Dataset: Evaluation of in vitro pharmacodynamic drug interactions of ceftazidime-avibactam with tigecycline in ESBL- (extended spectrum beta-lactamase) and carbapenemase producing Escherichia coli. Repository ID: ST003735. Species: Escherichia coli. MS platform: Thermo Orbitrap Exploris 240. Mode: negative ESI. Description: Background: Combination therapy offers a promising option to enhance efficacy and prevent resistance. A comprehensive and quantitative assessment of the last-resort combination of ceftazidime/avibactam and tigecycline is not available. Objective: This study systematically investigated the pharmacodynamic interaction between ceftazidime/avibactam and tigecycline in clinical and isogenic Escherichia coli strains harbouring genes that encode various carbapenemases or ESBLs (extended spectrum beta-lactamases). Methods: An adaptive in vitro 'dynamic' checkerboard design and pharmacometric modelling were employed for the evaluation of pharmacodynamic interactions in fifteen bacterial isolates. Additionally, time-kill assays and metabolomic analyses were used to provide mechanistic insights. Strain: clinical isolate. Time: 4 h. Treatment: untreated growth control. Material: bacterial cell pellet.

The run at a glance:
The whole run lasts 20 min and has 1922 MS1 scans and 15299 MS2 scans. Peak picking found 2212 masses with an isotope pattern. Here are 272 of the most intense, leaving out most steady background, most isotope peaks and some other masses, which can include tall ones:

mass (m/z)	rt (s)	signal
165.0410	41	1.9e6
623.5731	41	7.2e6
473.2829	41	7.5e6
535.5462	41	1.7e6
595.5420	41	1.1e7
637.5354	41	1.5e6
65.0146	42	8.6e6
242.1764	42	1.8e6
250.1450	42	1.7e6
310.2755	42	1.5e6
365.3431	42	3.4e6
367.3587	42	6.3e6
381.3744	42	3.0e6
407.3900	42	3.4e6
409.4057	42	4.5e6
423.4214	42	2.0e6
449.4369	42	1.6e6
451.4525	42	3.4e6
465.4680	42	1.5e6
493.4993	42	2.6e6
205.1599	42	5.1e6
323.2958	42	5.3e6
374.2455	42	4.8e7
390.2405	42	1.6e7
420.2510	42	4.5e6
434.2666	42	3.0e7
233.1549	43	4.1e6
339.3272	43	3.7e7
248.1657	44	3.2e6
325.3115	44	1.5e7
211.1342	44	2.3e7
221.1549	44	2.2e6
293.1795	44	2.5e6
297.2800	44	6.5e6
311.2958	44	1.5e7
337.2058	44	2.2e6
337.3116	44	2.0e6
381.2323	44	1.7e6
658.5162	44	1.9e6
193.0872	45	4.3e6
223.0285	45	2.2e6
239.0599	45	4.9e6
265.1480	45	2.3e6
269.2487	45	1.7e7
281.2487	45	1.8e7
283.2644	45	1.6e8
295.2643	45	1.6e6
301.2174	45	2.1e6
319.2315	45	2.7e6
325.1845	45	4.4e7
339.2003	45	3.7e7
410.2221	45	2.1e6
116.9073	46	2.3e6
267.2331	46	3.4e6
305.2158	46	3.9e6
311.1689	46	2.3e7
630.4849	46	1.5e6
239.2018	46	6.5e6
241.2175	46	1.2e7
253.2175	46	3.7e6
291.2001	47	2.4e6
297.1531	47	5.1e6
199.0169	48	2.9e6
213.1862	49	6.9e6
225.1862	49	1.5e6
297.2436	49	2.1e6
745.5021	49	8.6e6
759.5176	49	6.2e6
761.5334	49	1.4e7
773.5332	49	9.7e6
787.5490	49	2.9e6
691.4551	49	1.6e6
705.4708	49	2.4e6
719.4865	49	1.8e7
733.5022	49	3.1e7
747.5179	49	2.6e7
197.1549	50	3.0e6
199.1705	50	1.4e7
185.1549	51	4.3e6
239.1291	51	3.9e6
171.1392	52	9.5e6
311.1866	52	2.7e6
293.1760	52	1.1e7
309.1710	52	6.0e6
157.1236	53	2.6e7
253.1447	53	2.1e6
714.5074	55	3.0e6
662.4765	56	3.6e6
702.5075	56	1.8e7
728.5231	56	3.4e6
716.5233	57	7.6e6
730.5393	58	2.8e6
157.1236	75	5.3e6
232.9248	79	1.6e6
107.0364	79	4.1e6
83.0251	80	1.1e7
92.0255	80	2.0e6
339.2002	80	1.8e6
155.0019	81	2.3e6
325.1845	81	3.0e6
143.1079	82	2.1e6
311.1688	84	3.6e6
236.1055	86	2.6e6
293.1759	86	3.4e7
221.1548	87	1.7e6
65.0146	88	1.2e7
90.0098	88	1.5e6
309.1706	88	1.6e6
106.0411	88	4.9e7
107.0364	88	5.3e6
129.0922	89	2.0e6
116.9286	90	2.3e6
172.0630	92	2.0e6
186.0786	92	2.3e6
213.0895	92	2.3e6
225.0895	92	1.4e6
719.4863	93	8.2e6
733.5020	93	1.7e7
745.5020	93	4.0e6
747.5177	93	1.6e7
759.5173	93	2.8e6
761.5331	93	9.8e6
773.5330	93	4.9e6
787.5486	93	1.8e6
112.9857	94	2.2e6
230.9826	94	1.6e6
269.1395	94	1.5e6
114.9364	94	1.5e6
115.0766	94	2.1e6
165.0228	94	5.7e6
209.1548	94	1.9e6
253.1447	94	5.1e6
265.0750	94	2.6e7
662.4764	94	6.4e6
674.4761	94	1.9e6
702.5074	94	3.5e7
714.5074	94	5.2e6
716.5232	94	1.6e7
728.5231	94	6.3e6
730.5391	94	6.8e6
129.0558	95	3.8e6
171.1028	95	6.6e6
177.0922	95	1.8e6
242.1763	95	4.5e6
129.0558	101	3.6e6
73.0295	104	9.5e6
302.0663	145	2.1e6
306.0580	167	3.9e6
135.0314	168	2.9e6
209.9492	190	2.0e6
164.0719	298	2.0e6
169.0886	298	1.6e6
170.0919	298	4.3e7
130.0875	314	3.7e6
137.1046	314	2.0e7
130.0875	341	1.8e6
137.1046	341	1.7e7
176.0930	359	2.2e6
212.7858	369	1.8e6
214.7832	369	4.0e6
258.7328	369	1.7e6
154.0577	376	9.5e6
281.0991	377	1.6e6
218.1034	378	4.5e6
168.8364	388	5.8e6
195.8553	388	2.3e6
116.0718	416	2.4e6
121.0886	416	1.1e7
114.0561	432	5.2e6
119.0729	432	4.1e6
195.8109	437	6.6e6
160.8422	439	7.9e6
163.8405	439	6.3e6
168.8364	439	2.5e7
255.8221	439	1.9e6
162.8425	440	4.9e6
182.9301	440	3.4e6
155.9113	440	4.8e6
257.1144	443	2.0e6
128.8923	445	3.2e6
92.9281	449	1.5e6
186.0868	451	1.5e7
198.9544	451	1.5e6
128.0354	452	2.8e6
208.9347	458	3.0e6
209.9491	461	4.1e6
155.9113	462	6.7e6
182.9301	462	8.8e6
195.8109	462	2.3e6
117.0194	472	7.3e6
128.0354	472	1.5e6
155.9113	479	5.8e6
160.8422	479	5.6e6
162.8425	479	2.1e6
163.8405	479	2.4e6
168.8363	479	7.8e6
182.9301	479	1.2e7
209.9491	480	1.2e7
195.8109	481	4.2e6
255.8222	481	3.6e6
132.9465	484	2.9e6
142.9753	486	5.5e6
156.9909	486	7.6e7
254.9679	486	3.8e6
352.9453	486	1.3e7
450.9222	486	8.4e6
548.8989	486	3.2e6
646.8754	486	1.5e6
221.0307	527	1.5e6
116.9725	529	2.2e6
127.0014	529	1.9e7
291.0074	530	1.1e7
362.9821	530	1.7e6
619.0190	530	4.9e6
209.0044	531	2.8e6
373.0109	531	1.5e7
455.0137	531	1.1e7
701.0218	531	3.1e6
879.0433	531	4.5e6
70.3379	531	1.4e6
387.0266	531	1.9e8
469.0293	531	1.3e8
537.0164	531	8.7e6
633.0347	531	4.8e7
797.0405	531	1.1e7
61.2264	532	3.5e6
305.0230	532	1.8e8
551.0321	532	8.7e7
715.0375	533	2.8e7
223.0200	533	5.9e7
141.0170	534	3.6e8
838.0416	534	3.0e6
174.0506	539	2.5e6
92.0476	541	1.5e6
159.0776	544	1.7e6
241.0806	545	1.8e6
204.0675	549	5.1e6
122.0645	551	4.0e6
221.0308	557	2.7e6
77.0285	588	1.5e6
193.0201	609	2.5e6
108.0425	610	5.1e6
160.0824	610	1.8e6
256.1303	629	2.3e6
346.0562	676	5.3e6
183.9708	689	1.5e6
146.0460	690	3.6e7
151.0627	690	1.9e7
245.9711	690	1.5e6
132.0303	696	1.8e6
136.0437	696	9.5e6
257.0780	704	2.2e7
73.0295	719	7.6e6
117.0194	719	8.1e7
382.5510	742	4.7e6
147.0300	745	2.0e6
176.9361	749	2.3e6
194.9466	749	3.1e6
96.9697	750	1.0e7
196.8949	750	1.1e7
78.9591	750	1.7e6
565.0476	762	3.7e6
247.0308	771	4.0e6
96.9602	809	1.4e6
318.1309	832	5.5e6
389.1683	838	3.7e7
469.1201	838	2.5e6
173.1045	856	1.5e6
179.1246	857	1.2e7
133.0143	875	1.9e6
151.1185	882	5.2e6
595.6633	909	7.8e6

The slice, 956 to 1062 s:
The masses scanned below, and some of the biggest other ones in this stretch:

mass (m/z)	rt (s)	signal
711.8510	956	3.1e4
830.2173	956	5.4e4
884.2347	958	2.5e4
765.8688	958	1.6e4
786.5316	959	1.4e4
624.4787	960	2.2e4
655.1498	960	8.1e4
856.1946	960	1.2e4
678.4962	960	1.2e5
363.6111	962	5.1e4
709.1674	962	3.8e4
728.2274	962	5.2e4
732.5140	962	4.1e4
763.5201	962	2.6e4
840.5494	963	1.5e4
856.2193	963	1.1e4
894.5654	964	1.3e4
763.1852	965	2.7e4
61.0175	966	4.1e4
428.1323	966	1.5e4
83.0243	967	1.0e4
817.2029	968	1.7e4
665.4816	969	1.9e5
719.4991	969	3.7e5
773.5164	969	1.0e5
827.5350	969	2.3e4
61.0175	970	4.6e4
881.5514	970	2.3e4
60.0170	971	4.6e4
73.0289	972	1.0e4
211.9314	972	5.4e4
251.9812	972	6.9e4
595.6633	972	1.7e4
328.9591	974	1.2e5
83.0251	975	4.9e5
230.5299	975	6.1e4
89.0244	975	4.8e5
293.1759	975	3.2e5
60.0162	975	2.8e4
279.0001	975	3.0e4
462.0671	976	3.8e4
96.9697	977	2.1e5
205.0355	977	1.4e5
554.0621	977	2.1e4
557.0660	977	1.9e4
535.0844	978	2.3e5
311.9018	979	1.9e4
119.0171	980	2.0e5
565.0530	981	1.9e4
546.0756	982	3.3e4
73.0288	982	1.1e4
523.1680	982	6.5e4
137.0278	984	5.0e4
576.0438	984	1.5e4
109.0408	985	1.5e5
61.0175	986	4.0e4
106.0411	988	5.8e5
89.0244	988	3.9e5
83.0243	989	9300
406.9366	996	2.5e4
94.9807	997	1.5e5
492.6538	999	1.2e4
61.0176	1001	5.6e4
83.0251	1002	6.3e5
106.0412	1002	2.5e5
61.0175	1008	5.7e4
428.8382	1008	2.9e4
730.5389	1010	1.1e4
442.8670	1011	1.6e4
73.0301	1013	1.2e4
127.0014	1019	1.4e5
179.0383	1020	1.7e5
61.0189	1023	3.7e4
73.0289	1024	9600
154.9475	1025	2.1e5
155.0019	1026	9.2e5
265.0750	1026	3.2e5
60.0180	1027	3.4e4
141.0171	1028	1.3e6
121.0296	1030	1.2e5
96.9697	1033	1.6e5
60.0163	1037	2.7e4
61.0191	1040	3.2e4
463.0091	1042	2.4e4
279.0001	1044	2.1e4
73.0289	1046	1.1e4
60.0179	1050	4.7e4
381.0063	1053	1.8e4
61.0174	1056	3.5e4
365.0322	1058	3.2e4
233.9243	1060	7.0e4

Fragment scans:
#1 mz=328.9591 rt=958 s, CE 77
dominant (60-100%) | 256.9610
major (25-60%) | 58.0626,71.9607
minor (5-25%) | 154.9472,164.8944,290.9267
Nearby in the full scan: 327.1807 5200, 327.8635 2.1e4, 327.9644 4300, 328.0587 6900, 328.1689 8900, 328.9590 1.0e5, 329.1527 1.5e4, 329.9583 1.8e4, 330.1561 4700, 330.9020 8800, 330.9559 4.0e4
Reads as inorganic or metal-containing ion.

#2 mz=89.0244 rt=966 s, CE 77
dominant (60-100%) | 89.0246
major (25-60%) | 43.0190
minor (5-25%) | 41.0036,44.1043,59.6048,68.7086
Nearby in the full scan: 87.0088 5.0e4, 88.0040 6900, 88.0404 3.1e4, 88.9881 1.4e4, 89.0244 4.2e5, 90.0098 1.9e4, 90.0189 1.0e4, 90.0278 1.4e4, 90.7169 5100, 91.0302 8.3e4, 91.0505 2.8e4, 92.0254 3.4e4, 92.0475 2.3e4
Ion formula C3H5O3-; adduct and structure open.
Peak formulas, by exact mass: 89.0246: C3H5O3- (precursor); 43.0190: C2H3O- (CH2O2 lost); 41.0036: C2HO- (CH4O2 lost)

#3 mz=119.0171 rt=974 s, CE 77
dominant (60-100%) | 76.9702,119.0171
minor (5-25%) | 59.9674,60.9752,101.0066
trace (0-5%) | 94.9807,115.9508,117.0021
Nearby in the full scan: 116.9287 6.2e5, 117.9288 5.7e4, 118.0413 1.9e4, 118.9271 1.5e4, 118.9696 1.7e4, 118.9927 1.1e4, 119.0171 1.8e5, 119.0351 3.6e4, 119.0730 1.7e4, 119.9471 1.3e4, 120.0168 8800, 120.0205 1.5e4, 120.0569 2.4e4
Tentative composition C4H7O2S-. Class: Sulfonyls.
Peak formulas, by exact mass: 119.0171: C4H7O2S- (precursor); 101.0066: C4H5OS- (H2O lost); 76.9702: CHO2S- (C3H6 lost); 60.9752: CHOS- (C3H6O lost)

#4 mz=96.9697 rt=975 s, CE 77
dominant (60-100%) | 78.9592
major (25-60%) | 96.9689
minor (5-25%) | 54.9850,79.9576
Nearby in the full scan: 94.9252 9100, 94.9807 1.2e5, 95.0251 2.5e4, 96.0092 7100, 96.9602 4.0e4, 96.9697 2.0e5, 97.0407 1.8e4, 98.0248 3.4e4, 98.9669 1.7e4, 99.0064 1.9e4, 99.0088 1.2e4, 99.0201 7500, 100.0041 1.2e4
Ion formula H2O4P-; adduct and structure open. Possibly formed in the source.
Peak formulas, by exact mass: 96.9689: H2O4P- (precursor); 78.9592: O3P- (H2O lost)

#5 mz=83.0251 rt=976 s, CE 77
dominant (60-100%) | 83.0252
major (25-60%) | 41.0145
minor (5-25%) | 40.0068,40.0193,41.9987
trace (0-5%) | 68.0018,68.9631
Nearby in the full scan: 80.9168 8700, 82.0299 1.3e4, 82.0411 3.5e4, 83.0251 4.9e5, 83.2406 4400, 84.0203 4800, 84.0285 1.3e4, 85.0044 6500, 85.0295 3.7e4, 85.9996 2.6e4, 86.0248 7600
C3H3N2O-; most likely C3H4N2O as [M-H]-. No structure assigned.
Ranked candidates for C3H4N2O [M-H]-: 31% N-cyanoacetamide, CC(=O)NC#N; 69% not listed
Peak formulas, by exact mass: 83.0252: C3H3N2O- (precursor); 68.0018: C2N2O-•; 41.9987: CNO- (C2H3N lost); 40.0193: C2H2N- (HNCO lost)

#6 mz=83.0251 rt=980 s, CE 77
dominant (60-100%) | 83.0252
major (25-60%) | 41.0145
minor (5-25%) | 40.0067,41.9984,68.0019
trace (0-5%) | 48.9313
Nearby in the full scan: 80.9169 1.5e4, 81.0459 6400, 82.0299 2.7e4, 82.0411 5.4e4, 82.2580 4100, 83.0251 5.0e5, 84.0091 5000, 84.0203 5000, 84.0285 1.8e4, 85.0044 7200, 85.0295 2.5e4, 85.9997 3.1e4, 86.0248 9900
C3H3N2O-; most likely C3H4N2O as [M-H]-. No structure assigned.
Ranked candidates for C3H4N2O [M-H]-: 43% N-cyanoacetamide, CC(=O)NC#N; 57% not listed
Peak formulas, by exact mass: 83.0252: C3H3N2O- (precursor); 68.0019: C2N2O-•; 41.9984: CNO- (C2H3N lost)

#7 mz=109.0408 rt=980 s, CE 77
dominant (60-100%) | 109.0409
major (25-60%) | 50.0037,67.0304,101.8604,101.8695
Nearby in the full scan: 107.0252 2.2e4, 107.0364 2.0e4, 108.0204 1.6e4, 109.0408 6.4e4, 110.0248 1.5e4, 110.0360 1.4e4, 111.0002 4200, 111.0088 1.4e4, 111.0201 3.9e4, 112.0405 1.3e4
C5H5N2O-; most likely C5H6N2O as [M-H]-. No structure assigned.
Ranked candidates for C5H6N2O [M-H]-: 36% 1-Acetylimidazole, CC(=O)n1ccnc1; 7% N-[(Z)-2-cyanoethenyl]acetamide, CC(=O)NC=CC#N; 4% 1-(1H-imidazol-2-yl)ethenol, C=C(O)c1ncc[nH]1; 53% not listed
Peak formulas, by exact mass: 109.0409: C5H5N2O- (precursor); 67.0304: C3H3N2- (C2H2O lost); 50.0037: C3N- (C2H5NO lost)

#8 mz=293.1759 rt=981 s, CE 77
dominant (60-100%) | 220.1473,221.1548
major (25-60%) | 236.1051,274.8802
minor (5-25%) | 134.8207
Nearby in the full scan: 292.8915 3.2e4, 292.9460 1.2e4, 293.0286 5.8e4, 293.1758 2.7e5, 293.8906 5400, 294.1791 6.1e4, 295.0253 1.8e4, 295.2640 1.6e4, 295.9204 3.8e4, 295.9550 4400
Ion formula C17H25O4-; adduct and structure open.
Ranked candidates for C17H26O4 [M-H]-: 14% Embelin, CCCCCCCC=CCCc1c(O)c(O)cc(O)c1O; 86% not listed
Peak formulas, by exact mass: 236.1051: C13H16O4-•; 221.1548: C14H21O2- (C3H4O2 lost); 220.1473: C14H20O2-•

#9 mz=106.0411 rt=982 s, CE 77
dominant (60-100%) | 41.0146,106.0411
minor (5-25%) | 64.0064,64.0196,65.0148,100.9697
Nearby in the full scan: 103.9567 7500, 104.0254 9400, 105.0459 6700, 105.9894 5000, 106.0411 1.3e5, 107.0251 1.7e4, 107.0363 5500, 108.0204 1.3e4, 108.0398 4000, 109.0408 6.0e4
C5H4N3-; most likely C5H5N3 as [M-H]-. No structure assigned.
Ranked candidates for C5H5N3 [M-H]-: 10% 5-ethynyl-1H-imidazol-2-amine, C#Cc1cnc(N)[nH]1; 4% CC(CC#N)=NC#N (in silico); 86% not listed
Peak formulas, by exact mass: 106.0411: C5H4N3- (precursor); 65.0148: C3HN2- (C2H3N lost); 64.0196: C4H2N- (CH2N2 lost)

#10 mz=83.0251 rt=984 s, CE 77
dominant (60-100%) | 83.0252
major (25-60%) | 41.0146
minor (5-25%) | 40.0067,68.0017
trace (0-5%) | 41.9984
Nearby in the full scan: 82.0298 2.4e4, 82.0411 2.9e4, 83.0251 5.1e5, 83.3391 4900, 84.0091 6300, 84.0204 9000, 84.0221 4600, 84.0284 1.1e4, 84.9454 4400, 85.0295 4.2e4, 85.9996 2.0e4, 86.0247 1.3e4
C3H3N2O-; most likely C3H4N2O as [M-H]-. No structure assigned.
Ranked candidates for C3H4N2O [M-H]-: 43% N-cyanoacetamide, CC(=O)NC#N; 57% not listed
Peak formulas, by exact mass: 83.0252: C3H3N2O- (precursor); 68.0017: C2N2O-•; 41.9984: CNO- (C2H3N lost)

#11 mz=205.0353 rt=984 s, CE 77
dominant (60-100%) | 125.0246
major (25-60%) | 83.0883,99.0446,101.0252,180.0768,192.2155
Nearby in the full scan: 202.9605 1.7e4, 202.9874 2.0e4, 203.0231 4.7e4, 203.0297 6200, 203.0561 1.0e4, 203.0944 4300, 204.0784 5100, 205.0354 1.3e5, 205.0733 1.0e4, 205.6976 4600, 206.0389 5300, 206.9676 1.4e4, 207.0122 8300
C7H9O7-; most likely C7H10O7 as [M-H]-. No structure assigned. Class: Carboxylic acids and derivatives.
Ranked candidates for C7H10O7 [M-H]-: 29% 3-(carboxymethyl)-3-hydroxypentanedioic acid, O=C(O)CC(O)(CC(=O)O)CC(=O)O; 26% Homocitric acid, O=C(O)CCC(O)(CC(=O)O)C(=O)O; 45% not listed
Peak formulas, by exact mass: 125.0246: C6H5O3- (CH4O4 lost); 101.0252: C4H5O3- (C3H4O4 lost); 99.0446: C5H7O2- (C2H2O5 lost)

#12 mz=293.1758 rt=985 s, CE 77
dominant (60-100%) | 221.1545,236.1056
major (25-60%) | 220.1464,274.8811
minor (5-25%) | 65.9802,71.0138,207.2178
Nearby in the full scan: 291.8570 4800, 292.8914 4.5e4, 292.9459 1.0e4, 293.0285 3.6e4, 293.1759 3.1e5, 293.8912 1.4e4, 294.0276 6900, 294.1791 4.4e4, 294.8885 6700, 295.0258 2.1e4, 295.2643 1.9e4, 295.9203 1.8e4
[M-H]-, C17H26O4, CCCCCC(O)CC(=O)CCc1ccc(O)c(OC)c1, 6-Gingerol [level 2]. (Benzenoids / Phenols).
Peak formulas, by exact mass: 236.1056: C13H16O4-•; 221.1545: C14H21O2- (C3H4O2 lost); 220.1464: C14H20O2-•; 71.0138: C3H3O2-

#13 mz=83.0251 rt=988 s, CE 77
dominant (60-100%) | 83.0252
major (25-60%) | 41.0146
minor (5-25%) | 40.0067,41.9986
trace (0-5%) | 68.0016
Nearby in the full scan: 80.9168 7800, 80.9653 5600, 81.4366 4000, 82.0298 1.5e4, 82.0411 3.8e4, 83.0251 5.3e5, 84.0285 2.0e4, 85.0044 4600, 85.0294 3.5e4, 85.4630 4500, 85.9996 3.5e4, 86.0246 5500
C3H3N2O-; most likely C3H4N2O as [M-H]-. No structure assigned.
Ranked candidates for C3H4N2O [M-H]-: 43% N-cyanoacetamide, CC(=O)NC#N; 57% not listed
Peak formulas, by exact mass: 83.0252: C3H3N2O- (precursor); 68.0016: C2N2O-•; 41.9986: CNO- (C2H3N lost)

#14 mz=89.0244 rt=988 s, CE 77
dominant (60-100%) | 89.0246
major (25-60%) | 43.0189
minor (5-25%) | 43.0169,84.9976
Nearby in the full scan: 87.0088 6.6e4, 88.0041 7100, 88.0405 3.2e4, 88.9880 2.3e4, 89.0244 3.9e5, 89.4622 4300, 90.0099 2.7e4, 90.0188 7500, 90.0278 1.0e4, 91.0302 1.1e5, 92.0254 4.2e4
Ion formula C3H5O3-; adduct and structure open.
Peak formulas, by exact mass: 89.0246: C3H5O3- (precursor); 43.0189: C2H3O- (CH2O2 lost)

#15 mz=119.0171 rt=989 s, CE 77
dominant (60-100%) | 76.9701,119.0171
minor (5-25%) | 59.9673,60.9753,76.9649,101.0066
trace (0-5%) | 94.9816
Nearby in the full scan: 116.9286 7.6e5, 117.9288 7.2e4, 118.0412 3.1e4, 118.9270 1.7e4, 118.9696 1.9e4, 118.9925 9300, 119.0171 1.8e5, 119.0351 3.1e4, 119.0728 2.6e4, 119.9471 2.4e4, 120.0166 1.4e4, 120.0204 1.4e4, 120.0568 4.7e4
Tentative composition C4H7O2S-. Class: Sulfonyls.
Peak formulas, by exact mass: 119.0171: C4H7O2S- (precursor); 101.0066: C4H5OS- (H2O lost); 76.9701: CHO2S- (C3H6 lost); 60.9753: CHOS- (C3H6O lost)

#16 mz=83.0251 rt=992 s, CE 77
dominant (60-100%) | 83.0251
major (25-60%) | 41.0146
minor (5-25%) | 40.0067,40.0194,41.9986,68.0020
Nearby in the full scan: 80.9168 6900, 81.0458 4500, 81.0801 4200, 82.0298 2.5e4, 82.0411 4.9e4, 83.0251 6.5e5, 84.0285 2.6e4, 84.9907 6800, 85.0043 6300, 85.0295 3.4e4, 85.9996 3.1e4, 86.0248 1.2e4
Ion formula C3H3N2O-; adduct and structure open.
Peak formulas, by exact mass: 83.0251: C3H3N2O- (precursor); 68.0020: C2N2O-•; 41.9986: CNO- (C2H3N lost); 40.0194: C2H2N- (HNCO lost)

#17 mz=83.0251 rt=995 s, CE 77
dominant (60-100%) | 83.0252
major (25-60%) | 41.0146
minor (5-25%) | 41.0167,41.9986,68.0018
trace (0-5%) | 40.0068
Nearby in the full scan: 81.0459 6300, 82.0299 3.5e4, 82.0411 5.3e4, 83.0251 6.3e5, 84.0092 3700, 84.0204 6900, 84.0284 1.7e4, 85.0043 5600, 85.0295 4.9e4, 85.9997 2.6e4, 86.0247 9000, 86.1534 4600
C3H3N2O-; most likely C3H4N2O as [M-H]-. No structure assigned.
Ranked candidates for C3H4N2O [M-H]-: 43% N-cyanoacetamide, CC(=O)NC#N; 57% not listed
Peak formulas, by exact mass: 83.0252: C3H3N2O- (precursor); 68.0018: C2N2O-•; 41.9986: CNO- (C2H3N lost)

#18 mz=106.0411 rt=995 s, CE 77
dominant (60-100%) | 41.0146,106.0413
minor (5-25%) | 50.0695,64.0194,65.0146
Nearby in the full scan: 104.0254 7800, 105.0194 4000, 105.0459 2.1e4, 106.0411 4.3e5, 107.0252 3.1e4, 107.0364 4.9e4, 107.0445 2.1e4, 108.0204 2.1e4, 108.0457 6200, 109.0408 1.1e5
C5H4N3-; most likely C5H5N3 as [M-H]-. No structure assigned.
Ranked candidates for C5H5N3 [M-H]-: 10% 5-ethynyl-1H-imidazol-2-amine, C#Cc1cnc(N)[nH]1; 4% CC(CC#N)=NC#N (in silico); 86% not listed
Peak formulas, by exact mass: 106.0413: C5H4N3- (precursor); 65.0146: C3HN2- (C2H3N lost); 64.0194: C4H2N- (CH2N2 lost)

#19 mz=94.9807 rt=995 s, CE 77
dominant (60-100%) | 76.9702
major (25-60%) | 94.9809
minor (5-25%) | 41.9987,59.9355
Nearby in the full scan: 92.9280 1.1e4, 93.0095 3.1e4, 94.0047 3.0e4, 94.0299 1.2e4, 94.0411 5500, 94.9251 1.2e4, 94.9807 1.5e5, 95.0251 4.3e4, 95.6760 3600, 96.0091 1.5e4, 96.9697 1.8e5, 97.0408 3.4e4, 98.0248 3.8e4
Ion formula CH3O3S-; adduct and structure open.
Ranked candidates for CH4O3S [M-H]-: 8% C=S(=O)(O)O; 6% Methanesulfonic acid, CS(=O)(=O)O; 3% hydroxymethanesulfinic acid, O=S(O)CO; 83% not listed
Peak formulas, by exact mass: 94.9809: CH3O3S- (precursor); 76.9702: CHO2S- (H2O lost)

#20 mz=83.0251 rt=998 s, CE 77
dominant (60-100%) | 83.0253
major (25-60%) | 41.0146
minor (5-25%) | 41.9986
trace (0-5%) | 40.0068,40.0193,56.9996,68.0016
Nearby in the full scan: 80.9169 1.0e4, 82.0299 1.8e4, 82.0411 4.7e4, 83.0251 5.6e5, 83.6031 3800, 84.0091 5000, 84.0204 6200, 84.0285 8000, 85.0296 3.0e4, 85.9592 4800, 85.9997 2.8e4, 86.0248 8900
C3H3N2O-; most likely C3H4N2O as [M-H]-. No structure assigned.
Ranked candidates for C3H4N2O [M-H]-: 31% N-cyanoacetamide, CC(=O)NC#N; 69% not listed
Peak formulas, by exact mass: 83.0253: C3H3N2O- (precursor); 68.0016: C2N2O-•; 41.9986: CNO- (C2H3N lost); 40.0193: C2H2N- (HNCO lost)

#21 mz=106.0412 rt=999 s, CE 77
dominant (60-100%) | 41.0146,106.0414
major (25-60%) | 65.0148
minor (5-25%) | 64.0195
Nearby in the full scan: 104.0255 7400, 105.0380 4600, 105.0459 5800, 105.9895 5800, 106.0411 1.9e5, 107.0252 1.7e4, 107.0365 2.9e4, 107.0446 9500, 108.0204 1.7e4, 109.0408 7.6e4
C5H4N3-; most likely C5H5N3 as [M-H]-. No structure assigned.
Ranked candidates for C5H5N3 [M-H]-: 10% 5-ethynyl-1H-imidazol-2-amine, C#Cc1cnc(N)[nH]1; 4% CC(CC#N)=NC#N (in silico); 86% not listed
Peak formulas, by exact mass: 106.0414: C5H4N3- (precursor); 65.0148: C3HN2- (C2H3N lost); 64.0195: C4H2N- (CH2N2 lost)

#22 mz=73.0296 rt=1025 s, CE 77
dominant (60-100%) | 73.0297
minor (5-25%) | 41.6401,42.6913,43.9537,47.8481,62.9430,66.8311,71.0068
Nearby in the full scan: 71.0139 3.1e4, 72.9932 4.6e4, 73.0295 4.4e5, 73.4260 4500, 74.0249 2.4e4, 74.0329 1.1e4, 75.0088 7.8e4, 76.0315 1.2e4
Ion formula C3H5O2-; adduct and structure open.

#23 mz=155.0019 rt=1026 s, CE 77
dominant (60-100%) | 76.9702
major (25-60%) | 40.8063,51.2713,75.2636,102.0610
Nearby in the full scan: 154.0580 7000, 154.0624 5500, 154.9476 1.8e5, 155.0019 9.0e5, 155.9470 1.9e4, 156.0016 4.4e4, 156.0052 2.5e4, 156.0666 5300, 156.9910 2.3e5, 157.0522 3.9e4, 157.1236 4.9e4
Tentative composition C3H7O5S-. A better scan would help confirm this.

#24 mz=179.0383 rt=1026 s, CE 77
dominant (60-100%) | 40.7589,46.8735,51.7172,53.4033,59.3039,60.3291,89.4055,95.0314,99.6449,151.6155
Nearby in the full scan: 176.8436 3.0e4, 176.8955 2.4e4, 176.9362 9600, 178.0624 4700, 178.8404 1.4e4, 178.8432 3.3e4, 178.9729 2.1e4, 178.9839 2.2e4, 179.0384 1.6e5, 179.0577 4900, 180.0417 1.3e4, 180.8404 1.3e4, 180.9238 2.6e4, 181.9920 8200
Tentative composition C6H11O4S-. A better scan would help confirm this. Much of the strong signal is not assigned to this ion.

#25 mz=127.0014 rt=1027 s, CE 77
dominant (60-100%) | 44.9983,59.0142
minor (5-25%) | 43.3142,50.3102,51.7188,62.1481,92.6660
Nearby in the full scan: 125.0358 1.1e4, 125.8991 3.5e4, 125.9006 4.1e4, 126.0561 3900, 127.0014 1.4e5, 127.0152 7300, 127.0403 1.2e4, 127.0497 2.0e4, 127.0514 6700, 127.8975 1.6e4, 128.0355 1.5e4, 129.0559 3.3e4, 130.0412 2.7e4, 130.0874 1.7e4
Probably not a sample metabolite as such: salt cluster ion, C3H4O4Na-.

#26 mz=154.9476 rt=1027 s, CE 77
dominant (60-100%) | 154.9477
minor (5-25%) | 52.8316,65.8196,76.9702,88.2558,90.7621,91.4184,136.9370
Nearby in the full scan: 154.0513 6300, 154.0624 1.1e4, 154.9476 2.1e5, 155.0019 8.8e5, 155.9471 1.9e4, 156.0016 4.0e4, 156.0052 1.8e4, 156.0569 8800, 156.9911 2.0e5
Tentative composition C2H3O4S2-. A better scan would help confirm this. The spectrum may be mixed.
Peak formulas, by exact mass: 154.9477: C2H3O4S2- (precursor); 136.9370: C2HO3S2- (H2O lost); 76.9702: CHO2S- (CH2O2S lost)

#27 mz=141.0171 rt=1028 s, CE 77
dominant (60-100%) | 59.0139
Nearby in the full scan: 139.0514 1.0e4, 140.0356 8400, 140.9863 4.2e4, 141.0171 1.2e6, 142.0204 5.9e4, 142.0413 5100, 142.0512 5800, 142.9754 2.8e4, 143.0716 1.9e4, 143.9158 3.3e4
Ion formula C4H6NaO4-; adduct and structure open. Another ion of the same compound would help confirm this.
Peak formulas, by exact mass: 59.0139: C2H3O2- (C2H3NaO2 lost)

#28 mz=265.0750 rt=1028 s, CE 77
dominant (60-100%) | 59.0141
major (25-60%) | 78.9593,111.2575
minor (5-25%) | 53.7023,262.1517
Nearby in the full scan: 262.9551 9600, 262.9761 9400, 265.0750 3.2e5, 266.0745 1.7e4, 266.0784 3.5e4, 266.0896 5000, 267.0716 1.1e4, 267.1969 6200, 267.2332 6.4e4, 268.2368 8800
Tentative composition C10H17O6S-. A better scan would help confirm this. Much of the strong signal is not assigned to this ion.

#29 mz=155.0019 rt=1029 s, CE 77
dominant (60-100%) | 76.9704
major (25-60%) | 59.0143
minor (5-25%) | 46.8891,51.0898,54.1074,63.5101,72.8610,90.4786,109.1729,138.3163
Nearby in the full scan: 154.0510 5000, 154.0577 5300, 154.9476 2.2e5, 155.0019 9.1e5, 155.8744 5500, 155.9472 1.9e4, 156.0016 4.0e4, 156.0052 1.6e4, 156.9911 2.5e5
Tentative composition C3H7O5S-.

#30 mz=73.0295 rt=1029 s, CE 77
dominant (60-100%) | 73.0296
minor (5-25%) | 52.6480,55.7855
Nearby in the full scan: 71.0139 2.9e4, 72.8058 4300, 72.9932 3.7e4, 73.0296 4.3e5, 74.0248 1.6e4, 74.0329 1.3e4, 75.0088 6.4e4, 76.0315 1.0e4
Ion formula C3H5O2-; adduct and structure open. A better scan would help confirm this.

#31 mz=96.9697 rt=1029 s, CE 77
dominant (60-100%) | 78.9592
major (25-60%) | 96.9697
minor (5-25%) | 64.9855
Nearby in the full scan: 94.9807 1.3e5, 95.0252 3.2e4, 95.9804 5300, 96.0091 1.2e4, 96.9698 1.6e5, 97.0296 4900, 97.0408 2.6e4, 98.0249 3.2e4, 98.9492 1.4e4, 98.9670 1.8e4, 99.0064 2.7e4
Tentative composition CH2ClO3-. A better scan would help confirm this.
Peak formulas, by exact mass: 96.9697: CH2ClO3- (precursor); 78.9592: CClO2- (H2O lost)

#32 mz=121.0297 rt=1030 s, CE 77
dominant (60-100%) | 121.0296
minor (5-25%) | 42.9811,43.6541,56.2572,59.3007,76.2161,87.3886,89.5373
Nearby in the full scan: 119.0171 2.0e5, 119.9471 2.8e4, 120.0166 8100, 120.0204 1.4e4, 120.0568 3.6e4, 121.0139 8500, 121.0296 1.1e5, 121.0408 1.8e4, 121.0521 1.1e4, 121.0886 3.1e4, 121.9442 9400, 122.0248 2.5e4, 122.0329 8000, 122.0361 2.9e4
Ion formula C7H5O2-; adduct and structure open. A better scan would help confirm this.

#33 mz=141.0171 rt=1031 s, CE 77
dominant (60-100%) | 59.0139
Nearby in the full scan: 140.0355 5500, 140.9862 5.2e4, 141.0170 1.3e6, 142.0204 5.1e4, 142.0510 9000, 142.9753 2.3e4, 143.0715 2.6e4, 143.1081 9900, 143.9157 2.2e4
Tentative composition C4H6NaO4-. Another ion of the same compound would help confirm this.
Peak formulas, by exact mass: 59.0139: C2H3O2- (C2H3NaO2 lost)

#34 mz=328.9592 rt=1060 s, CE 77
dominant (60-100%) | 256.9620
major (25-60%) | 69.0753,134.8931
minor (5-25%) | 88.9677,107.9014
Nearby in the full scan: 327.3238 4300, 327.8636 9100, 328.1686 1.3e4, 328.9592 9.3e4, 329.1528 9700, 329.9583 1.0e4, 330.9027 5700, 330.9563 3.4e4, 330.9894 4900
Reads as inorganic or metal-containing ion.

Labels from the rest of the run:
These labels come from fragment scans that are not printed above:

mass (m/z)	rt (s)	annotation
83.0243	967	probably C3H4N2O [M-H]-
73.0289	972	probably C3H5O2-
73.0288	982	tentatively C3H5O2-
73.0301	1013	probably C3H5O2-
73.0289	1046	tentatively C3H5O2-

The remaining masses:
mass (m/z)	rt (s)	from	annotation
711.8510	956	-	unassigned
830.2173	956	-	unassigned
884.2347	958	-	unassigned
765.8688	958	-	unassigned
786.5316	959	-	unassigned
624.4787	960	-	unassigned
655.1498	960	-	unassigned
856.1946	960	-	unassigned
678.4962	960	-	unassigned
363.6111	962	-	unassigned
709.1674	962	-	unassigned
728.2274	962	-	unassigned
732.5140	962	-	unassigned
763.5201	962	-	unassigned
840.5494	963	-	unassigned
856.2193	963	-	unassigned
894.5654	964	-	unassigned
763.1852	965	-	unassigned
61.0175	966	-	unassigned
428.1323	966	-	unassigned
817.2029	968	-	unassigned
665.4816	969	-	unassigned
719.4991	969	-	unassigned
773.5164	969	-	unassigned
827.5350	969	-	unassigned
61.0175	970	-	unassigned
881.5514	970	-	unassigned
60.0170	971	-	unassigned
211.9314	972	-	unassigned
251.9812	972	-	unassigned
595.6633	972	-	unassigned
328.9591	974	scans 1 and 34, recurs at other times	probably an inorganic or metal-containing ion (perhaps background, or a peak's tail)
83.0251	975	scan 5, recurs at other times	probably C3H4N2O [M-H]- (perhaps background, or a peak's tail)
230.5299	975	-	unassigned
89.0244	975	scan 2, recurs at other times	C3H5O3- (perhaps background, or a peak's tail)
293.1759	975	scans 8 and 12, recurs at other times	putatively 6-Gingerol, C17H26O4 [M-H]- (perhaps background, or a peak's tail)
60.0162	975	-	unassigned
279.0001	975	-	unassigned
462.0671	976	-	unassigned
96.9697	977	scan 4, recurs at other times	probably H2O4P- (perhaps background, or a peak's tail)
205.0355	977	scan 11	probably C7H10O7 [M-H]-
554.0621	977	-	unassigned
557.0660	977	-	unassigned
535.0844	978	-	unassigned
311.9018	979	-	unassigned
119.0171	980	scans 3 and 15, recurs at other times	tentatively C4H7O2S- (perhaps background, or a peak's tail)
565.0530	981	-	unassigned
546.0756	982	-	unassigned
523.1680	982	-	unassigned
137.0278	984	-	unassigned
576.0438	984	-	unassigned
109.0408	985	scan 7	probably C5H6N2O [M-H]-
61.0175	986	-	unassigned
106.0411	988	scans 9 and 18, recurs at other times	probably C5H5N3 [M-H]- (perhaps background, or a peak's tail)
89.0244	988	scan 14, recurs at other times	C3H5O3- (perhaps background, or a peak's tail)
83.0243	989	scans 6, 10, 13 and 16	probably C3H4N2O [M-H]-
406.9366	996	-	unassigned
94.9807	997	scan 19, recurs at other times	CH3O3S- (perhaps background, or a peak's tail)
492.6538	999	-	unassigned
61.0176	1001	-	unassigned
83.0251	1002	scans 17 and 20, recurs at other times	probably C3H4N2O [M-H]- (perhaps background, or a peak's tail)
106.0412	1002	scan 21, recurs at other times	probably C5H5N3 [M-H]- (perhaps background, or a peak's tail)
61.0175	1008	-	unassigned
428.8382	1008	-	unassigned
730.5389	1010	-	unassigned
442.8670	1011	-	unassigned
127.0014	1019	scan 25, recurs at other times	probably a salt cluster ion (perhaps background, or a peak's tail)
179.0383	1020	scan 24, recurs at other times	tentatively C6H11O4S- (the spectrum may be mixed) (perhaps background, or a peak's tail)
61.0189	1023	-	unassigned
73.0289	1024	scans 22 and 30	probably C3H5O2-
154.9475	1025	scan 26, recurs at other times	tentatively C2H3O4S2- (the spectrum may be mixed) (perhaps background, or a peak's tail)
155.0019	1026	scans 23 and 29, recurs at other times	tentatively C3H7O5S- (perhaps background, or a peak's tail)
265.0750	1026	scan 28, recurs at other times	tentatively C10H17O6S- (the spectrum may be mixed) (perhaps background, or a peak's tail)
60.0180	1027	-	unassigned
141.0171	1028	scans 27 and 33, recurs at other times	probably C4H6NaO4- (perhaps background, or a peak's tail)
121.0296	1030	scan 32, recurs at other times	probably C7H5O2- (perhaps background, or a peak's tail)
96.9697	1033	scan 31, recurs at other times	tentatively CH2ClO3- (perhaps background, or a peak's tail)
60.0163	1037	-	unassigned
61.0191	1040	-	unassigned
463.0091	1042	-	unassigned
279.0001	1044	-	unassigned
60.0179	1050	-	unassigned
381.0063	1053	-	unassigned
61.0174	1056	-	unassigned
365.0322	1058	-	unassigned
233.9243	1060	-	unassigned